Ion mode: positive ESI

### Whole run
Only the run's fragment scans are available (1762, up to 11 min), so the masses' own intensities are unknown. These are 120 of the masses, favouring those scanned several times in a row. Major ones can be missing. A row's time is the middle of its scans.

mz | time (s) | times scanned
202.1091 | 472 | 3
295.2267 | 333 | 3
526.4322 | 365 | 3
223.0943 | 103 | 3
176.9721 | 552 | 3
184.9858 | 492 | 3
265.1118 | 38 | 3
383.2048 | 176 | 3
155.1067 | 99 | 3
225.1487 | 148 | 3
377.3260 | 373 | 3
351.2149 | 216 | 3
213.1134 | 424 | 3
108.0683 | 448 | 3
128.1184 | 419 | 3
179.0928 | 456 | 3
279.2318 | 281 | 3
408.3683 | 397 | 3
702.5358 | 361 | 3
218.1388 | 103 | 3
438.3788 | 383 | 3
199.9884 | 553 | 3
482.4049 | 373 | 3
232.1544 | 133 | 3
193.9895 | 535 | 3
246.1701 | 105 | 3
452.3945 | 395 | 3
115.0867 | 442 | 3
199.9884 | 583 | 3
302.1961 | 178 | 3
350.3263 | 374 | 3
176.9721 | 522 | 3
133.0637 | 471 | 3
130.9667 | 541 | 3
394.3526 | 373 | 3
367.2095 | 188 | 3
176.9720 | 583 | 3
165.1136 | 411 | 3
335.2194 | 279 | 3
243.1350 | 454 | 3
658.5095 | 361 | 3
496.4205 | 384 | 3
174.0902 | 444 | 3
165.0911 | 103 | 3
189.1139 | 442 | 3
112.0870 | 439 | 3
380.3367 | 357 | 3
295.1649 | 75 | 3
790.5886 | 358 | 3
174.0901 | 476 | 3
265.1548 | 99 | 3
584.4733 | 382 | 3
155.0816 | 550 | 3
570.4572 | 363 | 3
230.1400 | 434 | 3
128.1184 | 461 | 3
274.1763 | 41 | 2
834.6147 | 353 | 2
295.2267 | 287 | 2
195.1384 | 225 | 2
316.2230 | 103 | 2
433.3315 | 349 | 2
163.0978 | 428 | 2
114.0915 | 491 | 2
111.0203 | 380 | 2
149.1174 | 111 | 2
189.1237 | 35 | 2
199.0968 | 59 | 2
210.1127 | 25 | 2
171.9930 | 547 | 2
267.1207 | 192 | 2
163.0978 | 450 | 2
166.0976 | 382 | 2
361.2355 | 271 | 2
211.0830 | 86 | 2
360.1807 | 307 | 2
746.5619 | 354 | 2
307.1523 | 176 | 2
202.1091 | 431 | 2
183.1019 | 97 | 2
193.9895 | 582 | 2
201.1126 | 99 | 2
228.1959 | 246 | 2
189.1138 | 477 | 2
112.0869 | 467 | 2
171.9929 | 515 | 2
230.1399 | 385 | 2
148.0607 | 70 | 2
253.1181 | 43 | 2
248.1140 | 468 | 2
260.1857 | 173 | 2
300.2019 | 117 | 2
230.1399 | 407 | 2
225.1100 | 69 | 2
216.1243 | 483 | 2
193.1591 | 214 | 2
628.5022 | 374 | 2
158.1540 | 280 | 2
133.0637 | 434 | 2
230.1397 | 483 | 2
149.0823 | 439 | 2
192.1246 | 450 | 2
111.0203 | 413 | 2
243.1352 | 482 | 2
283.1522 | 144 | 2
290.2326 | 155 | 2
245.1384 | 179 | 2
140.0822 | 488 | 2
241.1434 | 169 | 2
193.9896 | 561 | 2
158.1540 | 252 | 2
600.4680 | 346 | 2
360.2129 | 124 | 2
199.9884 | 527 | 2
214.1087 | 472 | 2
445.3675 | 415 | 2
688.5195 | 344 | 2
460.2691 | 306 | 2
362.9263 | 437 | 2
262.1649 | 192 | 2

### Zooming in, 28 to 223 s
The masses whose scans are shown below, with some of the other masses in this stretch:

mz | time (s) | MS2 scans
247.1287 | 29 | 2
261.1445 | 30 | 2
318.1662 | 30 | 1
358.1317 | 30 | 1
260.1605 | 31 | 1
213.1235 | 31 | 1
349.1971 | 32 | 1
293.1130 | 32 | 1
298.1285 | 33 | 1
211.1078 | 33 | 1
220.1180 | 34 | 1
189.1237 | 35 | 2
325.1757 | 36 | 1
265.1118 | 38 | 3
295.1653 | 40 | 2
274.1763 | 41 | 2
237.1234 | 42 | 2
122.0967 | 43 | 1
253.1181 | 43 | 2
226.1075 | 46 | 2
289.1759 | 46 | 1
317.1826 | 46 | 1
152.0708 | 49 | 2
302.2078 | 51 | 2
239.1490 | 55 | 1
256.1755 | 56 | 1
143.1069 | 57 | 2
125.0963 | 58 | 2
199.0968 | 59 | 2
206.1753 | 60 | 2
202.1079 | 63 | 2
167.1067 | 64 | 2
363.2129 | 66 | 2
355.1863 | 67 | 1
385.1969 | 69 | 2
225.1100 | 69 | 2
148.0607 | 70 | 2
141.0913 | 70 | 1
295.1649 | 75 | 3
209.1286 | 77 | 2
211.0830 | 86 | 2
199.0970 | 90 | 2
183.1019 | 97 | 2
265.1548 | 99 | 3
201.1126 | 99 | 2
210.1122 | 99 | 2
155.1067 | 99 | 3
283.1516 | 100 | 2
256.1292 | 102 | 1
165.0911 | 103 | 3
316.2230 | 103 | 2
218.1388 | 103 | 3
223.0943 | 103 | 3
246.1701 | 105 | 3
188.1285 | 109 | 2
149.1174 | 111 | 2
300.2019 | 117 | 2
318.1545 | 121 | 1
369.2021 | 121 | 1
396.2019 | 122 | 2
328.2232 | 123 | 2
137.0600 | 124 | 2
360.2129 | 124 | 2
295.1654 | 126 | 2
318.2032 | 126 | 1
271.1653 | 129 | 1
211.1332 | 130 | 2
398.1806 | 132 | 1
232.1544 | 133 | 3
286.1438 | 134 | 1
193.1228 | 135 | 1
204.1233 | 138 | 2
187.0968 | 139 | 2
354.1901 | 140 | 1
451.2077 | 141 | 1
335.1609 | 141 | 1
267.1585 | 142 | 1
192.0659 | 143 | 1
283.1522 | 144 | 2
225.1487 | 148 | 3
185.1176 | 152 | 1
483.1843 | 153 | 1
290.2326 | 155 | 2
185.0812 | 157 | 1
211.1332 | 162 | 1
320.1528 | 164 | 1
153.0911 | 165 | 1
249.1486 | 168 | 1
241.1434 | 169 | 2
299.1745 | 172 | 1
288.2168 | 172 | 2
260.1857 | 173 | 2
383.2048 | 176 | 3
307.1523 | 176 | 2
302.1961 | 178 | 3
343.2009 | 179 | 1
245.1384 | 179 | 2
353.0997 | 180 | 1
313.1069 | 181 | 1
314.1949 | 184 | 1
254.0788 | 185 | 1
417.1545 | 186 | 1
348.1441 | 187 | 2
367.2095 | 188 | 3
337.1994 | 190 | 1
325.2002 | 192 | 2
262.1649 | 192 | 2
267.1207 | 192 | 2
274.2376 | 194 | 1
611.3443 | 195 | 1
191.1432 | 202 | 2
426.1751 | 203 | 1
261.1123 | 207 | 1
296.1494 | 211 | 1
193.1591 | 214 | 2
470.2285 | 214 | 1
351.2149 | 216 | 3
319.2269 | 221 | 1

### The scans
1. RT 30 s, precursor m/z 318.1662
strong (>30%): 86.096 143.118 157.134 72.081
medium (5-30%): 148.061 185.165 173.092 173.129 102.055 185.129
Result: Ion C13H24N3O6+, likely [M+H]+ of C13H23N3O6; structure open.
Assigned peaks: 72.081 C4H10N+; 86.096 C5H12N+; 102.055 C4H8NO2+; 143.118 C7H15N2O+; 148.061 C5H10NO4+; 157.134 C8H17N2O+; 173.092 C7H13N2O3+; 173.129 C8H17N2O2+; 185.129 C9H17N2O2+; 185.165 C10H21N2O+

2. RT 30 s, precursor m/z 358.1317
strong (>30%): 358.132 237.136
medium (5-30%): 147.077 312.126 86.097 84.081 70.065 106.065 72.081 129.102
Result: Precursor loses CH2O2 to 312.126. Small ions: 147.077 C5H11N2O3+, 129.102 C6H13N2O+, 106.065 C7H8N+, 86.097 C5H12N+, 84.081 C5H10N+, 72.081 C4H10N+, 70.065 C4H8N+. Candidate ion formulas, none certain: C18H21N3O3P+ 0.11. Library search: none.

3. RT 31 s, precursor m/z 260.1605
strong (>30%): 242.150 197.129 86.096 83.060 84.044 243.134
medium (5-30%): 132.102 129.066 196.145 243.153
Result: Ion C11H22N3O4+, likely [M+H]+ of C11H21N3O4; structure open.
Assigned peaks: 83.060 C4H7N2+; 84.044 C4H6NO+; 86.096 C5H12N+; 129.066 C5H9N2O2+; 132.102 C6H14NO2+; 196.145 C10H18N3O+ (CH2O2 + H2O lost); 197.129 C10H17N2O2+ (CH5NO2 lost); 242.150 C11H20N3O3+ (H2O lost); 243.134 C11H19N2O4+ (NH3 lost)
Structure candidates for C11H21N3O4 [M+H]+, most likely first: Gln-Ile, CCC(C)C(NC(=O)C(N)CCC(N)=O)C(=O)O 10%; Gln-Leu, CC(C)CC(NC(=O)C(N)CCC(N)=O)C(=O)O 6%; not listed 84%

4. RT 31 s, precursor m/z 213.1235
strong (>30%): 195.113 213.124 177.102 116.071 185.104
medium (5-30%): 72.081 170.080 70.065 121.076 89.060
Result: Ion C10H17N2O3+, likely [M+H]+ of C10H16N2O3; structure open.
Assigned peaks: 70.065 C4H8N+; 72.081 C4H10N+; 89.060 C4H9O2+; 116.071 C5H10NO2+ (C5H7NO lost); 121.076 C7H9N2+ (C3H8O3 lost); 177.102 C10H13N2O+ (2 H2O lost); 195.113 C10H15N2O2+ (H2O lost); 213.124 C10H17N2O3+ (precursor)
Structure candidates for C10H16N2O3 [M+H]+, most likely first: OCCc1cnc(CCO)c(CCO)n1 (in silico) 16%; not listed 84%

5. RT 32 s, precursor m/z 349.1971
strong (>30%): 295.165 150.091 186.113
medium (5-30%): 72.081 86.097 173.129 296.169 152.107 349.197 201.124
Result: Ion C15H29N2O7+, likely [M+H]+ of C15H28N2O7; structure open. Likely class: Carboxylic acids and derivatives.
Assigned peaks: 72.081 C4H10N+; 86.097 C5H12N+; 150.091 C9H12NO+; 152.107 C9H14NO+; 173.129 C8H17N2O2+; 186.113 C9H16NO3+; 201.124 C9H17N2O3+; 295.165 C15H23N2O4+ (3 H2O lost); 349.197 C15H29N2O7+ (precursor)

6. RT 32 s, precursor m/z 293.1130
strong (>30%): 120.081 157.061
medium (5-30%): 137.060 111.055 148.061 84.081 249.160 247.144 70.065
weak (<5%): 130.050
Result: Tentative composition C14H17N2O5+.
Assigned peaks: 70.065 C4H8N+; 84.081 C5H10N+; 111.055 C5H7N2O+; 120.081 C8H10N+; 130.050 C5H8NO3+; 137.060 C8H9O2+; 148.061 C5H10NO4+; 157.061 C6H9N2O3+

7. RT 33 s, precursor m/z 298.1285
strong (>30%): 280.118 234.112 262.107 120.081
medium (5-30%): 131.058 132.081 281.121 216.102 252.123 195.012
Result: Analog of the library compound (O=CC(NC(Cc1ccccc1)C(=O)O)C(O)C(O)C(O)CO); mass difference -30.0106, -CH2O. (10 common, 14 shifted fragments) So [M+H]+ of C14H19NO6. The scaffold is a hypothesis.
Assigned peaks: 120.081 C8H10N+; 132.081 C9H10N+; 216.102 C13H14NO2+; 234.112 C13H16NO3+ (CH2O2 + H2O lost); 252.123 C13H18NO4+ (CH2O2 lost); 262.107 C14H16NO4+ (2 H2O lost); 280.118 C14H18NO5+ (H2O lost)

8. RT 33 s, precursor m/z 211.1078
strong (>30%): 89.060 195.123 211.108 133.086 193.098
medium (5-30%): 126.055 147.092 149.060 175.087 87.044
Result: Ion formula C10H15N2O3+; adduct and structure open.
Assigned peaks: 87.044 C4H7O2+; 89.060 C4H9O2+; 126.055 C6H8NO2+ (C4H7NO lost); 133.086 C6H13O3+ (C4H2N2 lost); 147.092 C9H11N2+ (CH2O2 + H2O lost); 149.060 C9H9O2+ (CH6N2O lost); 175.087 C10H11N2O+ (2 H2O lost); 193.098 C10H13N2O2+ (H2O lost); 211.108 C10H15N2O3+ (precursor)

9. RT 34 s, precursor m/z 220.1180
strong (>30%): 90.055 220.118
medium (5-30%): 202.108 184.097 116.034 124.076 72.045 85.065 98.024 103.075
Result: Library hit: pantothenic acid; C9H17NO5; [M+H]+; OC(C(=O)NCCC(=O)O)C(C)(C)CO. A positional isomer or stereoisomer could give the same spectrum.
Assigned peaks: 72.045 C3H6NO+; 85.065 C5H9O+; 90.055 C3H8NO2+; 98.024 C4H4NO2+; 103.075 C5H11O2+ from *C(O)C(C)(C)CO; 116.034 C4H6NO3+ from *C(=O)NCCC(=O)O; 124.076 C7H10NO+; 184.097 C9H14NO3+ (2 H2O lost); 202.108 C9H16NO4+ (H2O lost); 220.118 C9H18NO5+ (precursor)

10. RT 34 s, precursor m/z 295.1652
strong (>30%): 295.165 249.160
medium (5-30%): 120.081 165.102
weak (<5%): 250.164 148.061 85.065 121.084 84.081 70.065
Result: Ion formula C15H23N2O4+; adduct and structure open.
Assigned peaks: 84.081 C5H10N+; 85.065 C5H9O+; 120.081 C8H10N+; 148.061 C5H10NO4+; 165.102 C9H13N2O+; 249.160 C14H21N2O2+ (CH2O2 lost); 295.165 C15H23N2O4+ (precursor)

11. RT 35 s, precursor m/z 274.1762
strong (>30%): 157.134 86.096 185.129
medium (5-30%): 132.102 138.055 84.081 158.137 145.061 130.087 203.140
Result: Ion C12H24N3O4+, likely [M+H]+ of C12H23N3O4; structure open.
Assigned peaks: 84.081 C5H10N+; 86.096 C5H12N+; 130.087 C6H12NO2+; 132.102 C6H14NO2+; 138.055 C7H8NO2+; 145.061 C5H9N2O3+; 157.134 C8H17N2O+; 185.129 C9H17N2O2+ (C3H7NO2 lost); 203.140 C9H19N2O3+ (C3H5NO lost)
Structure candidates for C12H23N3O4 [M+H]+, most likely first: Ala-Leu-Ala, CC(C)CC(NC(=O)C(C)N)C(=O)NC(C)C(=O)O 17%; Ala-Ile-Ala, CCC(C)C(NC(=O)C(C)N)C(=O)NC(C)C(=O)O 10%; Ala-Ala-Ile, CCC(C)C(NC(=O)C(C)NC(=O)C(C)N)C(=O)O 7%; Leu-Ala-Ala, CC(C)CC(N)C(=O)NC(C)C(=O)NC(C)C(=O)O 4%; not listed 62%

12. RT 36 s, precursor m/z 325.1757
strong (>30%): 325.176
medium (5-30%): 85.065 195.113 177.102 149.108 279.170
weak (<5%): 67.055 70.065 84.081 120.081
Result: Tentative composition C16H25N2O5+.
Assigned peaks: 67.055 C5H7+; 70.065 C4H8N+; 84.081 C5H10N+; 85.065 C5H9O+; 120.081 C8H10N+; 149.108 C9H13N2+; 177.102 C10H13N2O+; 195.113 C10H15N2O2+; 279.170 C15H23N2O3+ (CH2O2 lost); 325.176 C16H25N2O5+ (precursor)

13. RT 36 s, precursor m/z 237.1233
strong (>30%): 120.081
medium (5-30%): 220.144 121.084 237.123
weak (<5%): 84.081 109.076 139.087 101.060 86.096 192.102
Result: Ion formula C12H17N2O3+; adduct and structure open.
Assigned peaks: 84.081 C5H10N+; 109.076 C6H9N2+; 120.081 C8H10N+; 139.087 C7H11N2O+ (C5H6O2 lost); 237.123 C12H17N2O3+ (precursor)

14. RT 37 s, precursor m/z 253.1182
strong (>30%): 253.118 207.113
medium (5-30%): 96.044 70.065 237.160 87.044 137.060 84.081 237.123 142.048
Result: Ion C12H17N2O4+, likely [M+H]+ of C12H16N2O4; structure open.
Assigned peaks: 70.065 C4H8N+; 84.081 C5H10N+; 87.044 C4H7O2+; 96.044 C5H6NO+; 137.060 C8H9O2+; 207.113 C11H15N2O2+ (CH2O2 lost); 253.118 C12H17N2O4+ (precursor)

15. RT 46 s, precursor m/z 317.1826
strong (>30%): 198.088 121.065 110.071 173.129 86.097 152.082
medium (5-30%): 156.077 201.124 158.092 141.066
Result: Ion C13H25N4O5+, likely [M+H]+ of C13H24N4O5; structure open. A better scan would help confirm this.
Assigned peaks: 86.097 C5H12N+; 110.071 C5H8N3+; 121.065 C8H9O+; 141.066 C6H9N2O2+; 152.082 C7H10N3O+; 156.077 C6H10N3O2+; 158.092 C6H12N3O2+; 173.129 C8H17N2O2+; 198.088 C8H12N3O3+; 201.124 C9H17N2O3+

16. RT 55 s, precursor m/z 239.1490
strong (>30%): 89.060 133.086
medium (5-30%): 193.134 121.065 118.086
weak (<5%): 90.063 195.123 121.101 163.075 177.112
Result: Ion formula C10H23O6+; adduct and structure open. May be an in-source fragment.
Assigned peaks: 89.060 C4H9O2+; 121.065 C8H9O+; 133.086 C6H13O3+

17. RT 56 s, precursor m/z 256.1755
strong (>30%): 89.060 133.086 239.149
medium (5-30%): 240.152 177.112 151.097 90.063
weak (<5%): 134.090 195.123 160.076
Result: pentaethylene glycol, OCCOCCOCCOCCOCCO; C10H22O6, [M+NH4]+. No standard was run.
Assigned peaks: 89.060 C4H9O2+ from *CCOCCO; 133.086 C6H13O3+ from *CCOCCOCCO; 151.097 C6H15O4+ from *OCCOCCOCCO; 177.112 C8H17O4+ from *CCOCCOCCOCCO; 239.149 C10H23O6+ (NH3 lost)
Structure candidates for C10H22O6 [M+NH4]+, most likely first: pentaethylene glycol, OCCOCCOCCOCCOCCO 91%; not listed 9%

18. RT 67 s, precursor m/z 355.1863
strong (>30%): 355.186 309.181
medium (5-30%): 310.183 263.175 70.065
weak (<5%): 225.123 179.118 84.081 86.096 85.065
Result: C17H27N2O6+ fits the precursor's mass; [M+H]+ of C17H26N2O6. Structure not assigned.
Assigned peaks: 70.065 C4H8N+; 84.081 C5H10N+; 85.065 C5H9O+; 86.096 C5H12N+; 179.118 C10H15N2O+; 225.123 C11H17N2O3+; 263.175 C15H23N2O2+ (C2H4O4 lost); 309.181 C16H25N2O4+ (CH2O2 lost); 355.186 C17H27N2O6+ (precursor)

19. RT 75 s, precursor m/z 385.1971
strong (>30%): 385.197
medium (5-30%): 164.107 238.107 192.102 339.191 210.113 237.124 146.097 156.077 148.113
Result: Tentative composition C18H29N2O7+.
Assigned peaks: 146.097 C10H12N+; 148.113 C10H14N+; 164.107 C10H14NO+; 192.102 C11H14NO2+; 210.113 C11H16NO3+; 237.124 C12H17N2O3+; 238.107 C12H16NO4+; 339.191 C17H27N2O5+ (CH2O2 lost); 385.197 C18H29N2O7+ (precursor)

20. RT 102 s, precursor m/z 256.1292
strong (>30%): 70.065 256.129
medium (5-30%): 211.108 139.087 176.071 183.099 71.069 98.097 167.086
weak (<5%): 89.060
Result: Ion formula C11H18N3O4+; adduct and structure open.
Assigned peaks: 70.065 C4H8N+; 98.097 C6H12N+; 139.087 C7H11N2O+; 176.071 C10H10NO2+; 211.108 C10H15N2O3+ (CH3NO lost); 256.129 C11H18N3O4+ (precursor)

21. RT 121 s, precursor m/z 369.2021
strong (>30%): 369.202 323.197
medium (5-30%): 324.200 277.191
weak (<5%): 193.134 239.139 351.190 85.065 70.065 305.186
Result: Ion C18H29N2O6+, likely [M+H]+ of C18H28N2O6; structure open.
Assigned peaks: 70.065 C4H8N+; 85.065 C5H9O+; 193.134 C11H17N2O+; 239.139 C12H19N2O3+; 277.191 C16H25N2O2+ (C2H4O4 lost); 305.186 C17H25N2O3+ (CH2O2 + H2O lost); 323.197 C17H27N2O4+ (CH2O2 lost); 369.202 C18H29N2O6+ (precursor)

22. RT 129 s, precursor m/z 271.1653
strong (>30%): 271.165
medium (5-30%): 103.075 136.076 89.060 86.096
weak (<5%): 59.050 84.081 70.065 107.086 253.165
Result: Tentative composition C13H23N2O4+.
Assigned peaks: 59.050 C3H7O+; 70.065 C4H8N+; 84.081 C5H10N+; 86.096 C5H12N+; 89.060 C4H9O2+; 103.075 C5H11O2+; 107.086 C8H11+; 136.076 C8H10NO+; 271.165 C13H23N2O4+ (precursor)

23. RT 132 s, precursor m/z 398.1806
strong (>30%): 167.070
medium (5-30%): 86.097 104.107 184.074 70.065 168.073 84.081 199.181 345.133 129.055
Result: Ion formula C19H28NO8+; adduct and structure open.
Assigned peaks: 129.055 C6H9O3+; 167.070 C9H11O3+; 345.133 C19H21O6+ (2 H2O + NH3 lost)

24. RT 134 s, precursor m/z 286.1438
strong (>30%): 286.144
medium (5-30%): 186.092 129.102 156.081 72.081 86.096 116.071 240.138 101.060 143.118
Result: Ion formula C17H20NO3+; adduct and structure open.
Assigned peaks: 72.081 C4H10N+; 86.096 C5H12N+; 101.060 C5H9O2+; 116.071 C5H10NO2+; 156.081 C11H10N+; 186.092 C12H12NO+; 240.138 C16H18NO+ (CH2O2 lost); 286.144 C17H20NO3+ (precursor)

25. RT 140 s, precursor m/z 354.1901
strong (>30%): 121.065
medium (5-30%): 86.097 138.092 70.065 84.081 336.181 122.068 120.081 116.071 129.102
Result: Ion C18H28NO6+, likely [M+H]+ of C18H27NO6; structure open.
Assigned peaks: 70.065 C4H8N+; 84.081 C5H10N+; 86.097 C5H12N+; 116.071 C5H10NO2+; 120.081 C8H10N+; 121.065 C8H9O+; 138.092 C8H12NO+; 336.181 C18H26NO5+ (H2O lost)

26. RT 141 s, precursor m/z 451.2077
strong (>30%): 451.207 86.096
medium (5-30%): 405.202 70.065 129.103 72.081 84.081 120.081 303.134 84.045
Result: Level 4: C22H30N2O8 | [M+H]+.
Assigned peaks: 70.065 C4H8N+; 72.081 C4H10N+; 84.045 C4H6NO+; 84.081 C5H10N+; 86.096 C5H12N+; 120.081 C8H10N+; 129.103 C6H13N2O+; 303.134 C16H19N2O4+; 405.202 C21H29N2O6+ (CH2O2 lost); 451.207 C22H31N2O8+ (precursor)

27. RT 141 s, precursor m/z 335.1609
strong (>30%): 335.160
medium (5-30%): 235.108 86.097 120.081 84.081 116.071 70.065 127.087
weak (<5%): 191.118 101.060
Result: Tentative composition C17H23N2O5+. This ion alone may not settle the call.
Assigned peaks: 70.065 C4H8N+; 84.081 C5H10N+; 86.097 C5H12N+; 101.060 C5H9O2+; 116.071 C5H10NO2+; 120.081 C8H10N+; 127.087 C6H11N2O+; 191.118 C11H15N2O+; 235.108 C12H15N2O3+; 335.160 C17H23N2O5+ (precursor)

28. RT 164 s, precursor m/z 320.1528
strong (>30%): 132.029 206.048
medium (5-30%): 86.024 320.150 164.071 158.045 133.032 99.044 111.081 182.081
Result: Ion C14H26NO5S+, likely [M+H]+ of C14H25NO5S; structure open.
Assigned peaks: 86.024 C3H4NO2+; 99.044 C5H7O2+; 111.081 C7H11O+; 132.029 C4H6NO4+; 158.045 C6H8NO4+; 164.071 C9H10NO2+; 182.081 C9H12NO3+; 206.048 C7H12NO4S+; 320.150 C14H26NO5S+ (precursor)
Structure candidates for C14H25NO5S [M+H]+, most likely first: CCCCCC(=O)CC(NC(CCSC)C(=O)O)C(=O)O (in silico) 17%; not listed 83%

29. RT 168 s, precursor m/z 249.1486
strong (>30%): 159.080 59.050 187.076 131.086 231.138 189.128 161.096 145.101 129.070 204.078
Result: Ion formula C15H21O3+; adduct and structure open.
Assigned peaks: 59.050 C3H7O+; 129.070 C10H9+; 131.086 C10H11+; 145.101 C11H13+; 159.080 C11H11O+ (C4H10O2 lost); 161.096 C11H13O+ (C4H8O2 lost); 187.076 C12H11O2+; 189.128 C13H17O+ (C2H4O2 lost); 231.138 C15H19O2+ (H2O lost)

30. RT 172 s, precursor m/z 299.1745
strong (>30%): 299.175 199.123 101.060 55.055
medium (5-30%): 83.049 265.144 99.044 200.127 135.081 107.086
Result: Small ions: 135.081 C9H11O+, 107.086 C8H11+, 101.060 C5H9O2+, 99.044 C5H7O2+, 83.049 C5H7O+, 55.055 C4H7+. Candidate ion formulas, none certain: C18H23N2O2+ 0.14. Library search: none.

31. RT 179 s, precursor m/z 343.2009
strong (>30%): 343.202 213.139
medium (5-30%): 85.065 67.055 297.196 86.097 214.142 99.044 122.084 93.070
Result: Precursor loses CH2O2 to 297.196. Small ions: 99.044 C5H7O2+, 93.070 C7H9+, 86.097 C5H12N+, 85.065 C5H9O+, 67.055 C5H7+. No formula scored well. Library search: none.

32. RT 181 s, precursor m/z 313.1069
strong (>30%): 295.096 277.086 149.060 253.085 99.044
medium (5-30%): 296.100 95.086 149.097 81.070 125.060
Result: Ion formula C18H17O5+; adduct and structure open.
Assigned peaks: 81.070 C6H9+; 95.086 C7H11+; 99.044 C5H7O2+; 125.060 C7H9O2+; 149.060 C9H9O2+; 149.097 C10H13O+; 253.085 C16H13O3+ (C2H4O2 lost); 277.086 C18H13O3+ (2 H2O lost); 295.096 C18H15O4+ (H2O lost)

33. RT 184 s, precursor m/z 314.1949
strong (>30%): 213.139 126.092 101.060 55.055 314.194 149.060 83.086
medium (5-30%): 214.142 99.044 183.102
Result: Small ions: 126.092 C7H12NO+, 101.060 C5H9O2+, 99.044 C5H7O2+, 83.086 C6H11+, 55.055 C4H7+. No formula scored well. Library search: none.

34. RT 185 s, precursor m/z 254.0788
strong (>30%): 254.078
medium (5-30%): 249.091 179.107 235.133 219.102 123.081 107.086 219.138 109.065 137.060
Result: Tentative composition C13H13NNaO3+. This ion alone may not settle the call.
Assigned peaks: 107.086 C8H11+; 109.065 C7H9O+; 123.081 C8H11O+; 137.060 C8H9O2+; 254.078 C13H13NNaO3+ (precursor)

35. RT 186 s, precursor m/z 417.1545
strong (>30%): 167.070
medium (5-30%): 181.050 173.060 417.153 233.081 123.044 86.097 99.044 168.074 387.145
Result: Ion formula C22H25O8+; adduct and structure open.
Assigned peaks: 99.044 C5H7O2+; 123.044 C7H7O2+; 167.070 C9H11O3+; 173.060 C11H9O2+; 181.050 C9H9O4+; 233.081 C13H13O4+; 387.145 C21H23O7+ (CH2O lost); 417.153 C22H25O8+ (precursor)

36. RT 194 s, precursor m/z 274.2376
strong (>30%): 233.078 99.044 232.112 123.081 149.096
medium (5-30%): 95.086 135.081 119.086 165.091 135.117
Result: No formula scored well. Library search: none.

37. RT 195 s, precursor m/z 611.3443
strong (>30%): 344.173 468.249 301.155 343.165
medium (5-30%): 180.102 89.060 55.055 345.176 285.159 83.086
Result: Ion C33H47N4O7+, likely [M+H]+ of C33H46N4O7; structure open. Likely class: Tetrapyrroles and derivatives.
Assigned peaks: 55.055 C4H7+; 83.086 C6H11+; 180.102 C10H14NO2+; 285.159 C17H21N2O2+; 301.155 C17H21N2O3+; 343.165 C19H23N2O4+; 344.173 C19H24N2O4+•; 468.249 C26H34N3O5+

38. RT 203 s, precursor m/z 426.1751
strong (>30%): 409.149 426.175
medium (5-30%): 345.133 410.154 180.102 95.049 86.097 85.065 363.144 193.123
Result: Tentative composition C20H28NO9+.
Assigned peaks: 85.065 C5H9O+; 86.097 C5H12N+; 95.049 C6H7O+; 180.102 C10H14NO2+; 193.123 C12H17O2+; 345.133 C19H21O6+; 363.144 C19H23O7+ (CH5NO2 lost); 409.149 C20H25O9+ (NH3 lost); 426.175 C20H28NO9+ (precursor)

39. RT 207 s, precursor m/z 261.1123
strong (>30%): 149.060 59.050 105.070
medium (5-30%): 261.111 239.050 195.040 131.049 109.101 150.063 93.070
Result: Ion formula C15H17O4+; adduct and structure open.
Assigned peaks: 59.050 C3H7O+; 93.070 C7H9+; 105.070 C8H9+; 109.101 C8H13+; 131.049 C9H7O+; 149.060 C9H9O2+; 261.111 C15H17O4+ (precursor)

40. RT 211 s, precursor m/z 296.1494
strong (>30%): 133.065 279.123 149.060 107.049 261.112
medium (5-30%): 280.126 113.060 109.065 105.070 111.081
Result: Ion C15H22NO5+, likely [M+NH4]+ of C15H18O5; structure open.
Assigned peaks: 105.070 C8H9+; 107.049 C7H7O+; 109.065 C7H9O+; 111.081 C7H11O+; 113.060 C6H9O2+; 133.065 C9H9O+; 149.060 C9H9O2+; 261.112 C15H17O4+ (H2O + NH3 lost); 279.123 C15H19O5+ (NH3 lost)

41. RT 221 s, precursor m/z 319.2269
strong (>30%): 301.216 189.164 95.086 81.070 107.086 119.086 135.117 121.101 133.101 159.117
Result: Ion formula C20H31O3+; adduct and structure open.
Assigned peaks: 81.070 C6H9+; 95.086 C7H11+; 107.086 C8H11+; 119.086 C9H11+; 121.101 C9H13+; 133.101 C10H13+; 135.117 C10H15+; 159.117 C12H15+; 189.164 C14H21+; 301.216 C20H29O2+ (H2O lost)

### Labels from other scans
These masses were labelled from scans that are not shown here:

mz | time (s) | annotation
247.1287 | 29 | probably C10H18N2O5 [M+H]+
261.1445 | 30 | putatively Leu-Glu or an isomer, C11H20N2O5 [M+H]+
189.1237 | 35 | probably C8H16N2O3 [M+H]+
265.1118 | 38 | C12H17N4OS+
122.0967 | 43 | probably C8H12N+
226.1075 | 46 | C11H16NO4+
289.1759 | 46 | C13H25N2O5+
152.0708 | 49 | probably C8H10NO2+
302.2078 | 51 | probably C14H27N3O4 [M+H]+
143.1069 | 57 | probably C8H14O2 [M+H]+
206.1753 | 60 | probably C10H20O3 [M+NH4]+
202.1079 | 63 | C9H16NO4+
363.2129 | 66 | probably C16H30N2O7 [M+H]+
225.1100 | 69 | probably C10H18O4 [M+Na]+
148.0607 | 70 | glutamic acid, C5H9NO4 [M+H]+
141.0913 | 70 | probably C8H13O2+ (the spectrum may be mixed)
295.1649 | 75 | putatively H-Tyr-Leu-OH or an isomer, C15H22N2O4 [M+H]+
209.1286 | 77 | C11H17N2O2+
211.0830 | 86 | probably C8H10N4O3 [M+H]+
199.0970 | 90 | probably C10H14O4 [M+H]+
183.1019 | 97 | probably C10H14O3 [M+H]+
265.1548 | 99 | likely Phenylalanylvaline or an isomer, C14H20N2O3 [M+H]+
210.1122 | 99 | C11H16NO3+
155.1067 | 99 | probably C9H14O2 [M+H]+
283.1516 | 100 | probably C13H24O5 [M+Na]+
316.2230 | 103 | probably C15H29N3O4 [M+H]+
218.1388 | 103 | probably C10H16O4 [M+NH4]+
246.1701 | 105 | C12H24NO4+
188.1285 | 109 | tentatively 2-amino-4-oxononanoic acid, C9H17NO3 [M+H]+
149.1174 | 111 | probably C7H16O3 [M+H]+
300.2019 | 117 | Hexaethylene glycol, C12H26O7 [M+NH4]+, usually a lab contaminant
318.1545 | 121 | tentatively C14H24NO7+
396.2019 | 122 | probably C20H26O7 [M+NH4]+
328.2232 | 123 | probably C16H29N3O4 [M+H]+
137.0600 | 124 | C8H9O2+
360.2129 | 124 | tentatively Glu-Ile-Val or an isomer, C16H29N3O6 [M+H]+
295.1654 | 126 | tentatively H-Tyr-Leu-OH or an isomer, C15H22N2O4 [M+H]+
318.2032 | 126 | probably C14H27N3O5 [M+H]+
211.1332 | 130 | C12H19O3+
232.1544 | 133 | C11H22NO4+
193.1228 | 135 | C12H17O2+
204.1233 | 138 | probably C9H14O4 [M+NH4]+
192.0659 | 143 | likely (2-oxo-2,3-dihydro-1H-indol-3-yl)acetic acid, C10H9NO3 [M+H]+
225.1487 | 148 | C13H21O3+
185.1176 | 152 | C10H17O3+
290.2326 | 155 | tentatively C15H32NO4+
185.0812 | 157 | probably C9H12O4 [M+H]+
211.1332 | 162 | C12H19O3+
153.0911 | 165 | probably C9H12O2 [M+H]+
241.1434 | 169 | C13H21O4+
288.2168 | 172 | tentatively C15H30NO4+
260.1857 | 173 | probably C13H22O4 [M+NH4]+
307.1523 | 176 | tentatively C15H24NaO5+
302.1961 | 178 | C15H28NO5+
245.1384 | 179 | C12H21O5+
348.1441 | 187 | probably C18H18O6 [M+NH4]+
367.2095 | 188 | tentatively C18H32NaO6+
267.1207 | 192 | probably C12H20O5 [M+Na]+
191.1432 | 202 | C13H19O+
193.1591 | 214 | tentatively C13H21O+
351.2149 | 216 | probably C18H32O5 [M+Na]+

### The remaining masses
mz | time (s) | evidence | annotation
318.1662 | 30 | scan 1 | probably C13H23N3O6 [M+H]+
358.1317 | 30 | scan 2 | unknown
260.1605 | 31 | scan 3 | probably C11H21N3O4 [M+H]+
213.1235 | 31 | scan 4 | probably C10H16N2O3 [M+H]+
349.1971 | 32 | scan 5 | probably C15H28N2O7 [M+H]+
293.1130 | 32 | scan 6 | tentatively C14H17N2O5+
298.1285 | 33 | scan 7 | probably C14H19NO6 [M+H]+
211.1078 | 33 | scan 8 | C10H15N2O3+
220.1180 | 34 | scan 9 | putatively pantothenic acid, C9H17NO5 [M+H]+
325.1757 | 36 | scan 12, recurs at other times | tentatively C16H25N2O5+ (perhaps background, or a peak's tail)
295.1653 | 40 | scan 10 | C15H23N2O4+
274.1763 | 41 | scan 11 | probably C12H23N3O4 [M+H]+
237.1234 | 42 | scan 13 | C12H17N2O3+
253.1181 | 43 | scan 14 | probably C12H16N2O4 [M+H]+
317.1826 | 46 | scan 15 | probably C13H24N4O5 [M+H]+
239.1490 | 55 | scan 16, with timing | probably [M+H]+ of the molecule that gives 256.1755 (pentaethylene glycol), usually a lab contaminant
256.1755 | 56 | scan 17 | pentaethylene glycol, C10H22O6 [M+NH4]+, usually a lab contaminant
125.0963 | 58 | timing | probably [M+H-H2O]+ of the molecule that gives 143.1069 (C8H14O2)
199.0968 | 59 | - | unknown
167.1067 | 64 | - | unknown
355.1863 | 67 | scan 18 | probably C17H26N2O6 [M+H]+
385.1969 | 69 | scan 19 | tentatively C18H29N2O7+
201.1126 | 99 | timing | probably [M+H]+ of the molecule that gives 218.1388 (C10H16O4)
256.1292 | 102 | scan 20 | C11H18N3O4+
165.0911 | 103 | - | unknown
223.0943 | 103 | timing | probably [M+Na]+ of the molecule that gives 218.1388 (C10H16O4)
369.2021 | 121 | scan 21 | probably C18H28N2O6 [M+H]+
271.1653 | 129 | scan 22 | tentatively C13H23N2O4+
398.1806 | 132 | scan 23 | C19H28NO8+
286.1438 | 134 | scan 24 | C17H20NO3+
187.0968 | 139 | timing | probably [M+H]+ of the molecule that gives 204.1233 (C9H14O4)
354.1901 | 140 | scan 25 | probably C18H27NO6 [M+H]+
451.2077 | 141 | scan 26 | probably C22H30N2O8 [M+H]+
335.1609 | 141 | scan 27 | tentatively C17H23N2O5+
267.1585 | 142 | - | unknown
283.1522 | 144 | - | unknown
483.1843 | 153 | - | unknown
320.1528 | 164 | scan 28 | probably C14H25NO5S [M+H]+
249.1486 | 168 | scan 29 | C15H21O3+
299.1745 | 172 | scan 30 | unknown
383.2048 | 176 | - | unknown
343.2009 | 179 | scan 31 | unknown
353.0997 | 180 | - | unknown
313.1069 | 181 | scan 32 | C18H17O5+
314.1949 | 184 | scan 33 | unknown
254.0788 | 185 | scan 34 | tentatively C13H13NNaO3+
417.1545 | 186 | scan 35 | C22H25O8+
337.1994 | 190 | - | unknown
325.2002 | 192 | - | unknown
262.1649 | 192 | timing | probably [M+NH4]+ of the molecule that gives 267.1207 (C12H20O5)
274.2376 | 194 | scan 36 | unknown
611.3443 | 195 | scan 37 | probably C33H46N4O7 [M+H]+
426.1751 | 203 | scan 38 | tentatively C20H28NO9+
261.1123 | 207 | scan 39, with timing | probably [M+H-H2O]+ of the molecule that gives 296.1494 (C15H18O5)
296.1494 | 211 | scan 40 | probably C15H18O5 [M+NH4]+
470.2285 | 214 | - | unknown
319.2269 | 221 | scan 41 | C20H31O3+

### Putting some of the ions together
- At 56 s, 2 masses probably come from one molecule, pentaethylene glycol (C10H22O6), usually a lab contaminant: 256.1755 [M+NH4]+ and 239.1490 [M+H]+.
- At 57 s, 2 masses probably come from one molecule, C8H14O2: 143.1069 [M+H]+ and 125.0963 [M+H-H2O]+.
- At 103 s, 3 masses probably come from one molecule, C10H16O4: 218.1388 [M+NH4]+, 201.1126 [M+H]+ and 223.0943 [M+Na]+.
- At 138 s, 2 masses probably come from one molecule, C9H14O4: 204.1233 [M+NH4]+ and 187.0968 [M+H]+.
- At 192 s, 2 masses probably come from one molecule, C12H20O5: 267.1207 [M+Na]+ and 262.1649 [M+NH4]+.
- At 211 s, 2 masses probably come from one molecule, C15H18O5: 296.1494 [M+NH4]+ and 261.1123 [M+H-H2O]+.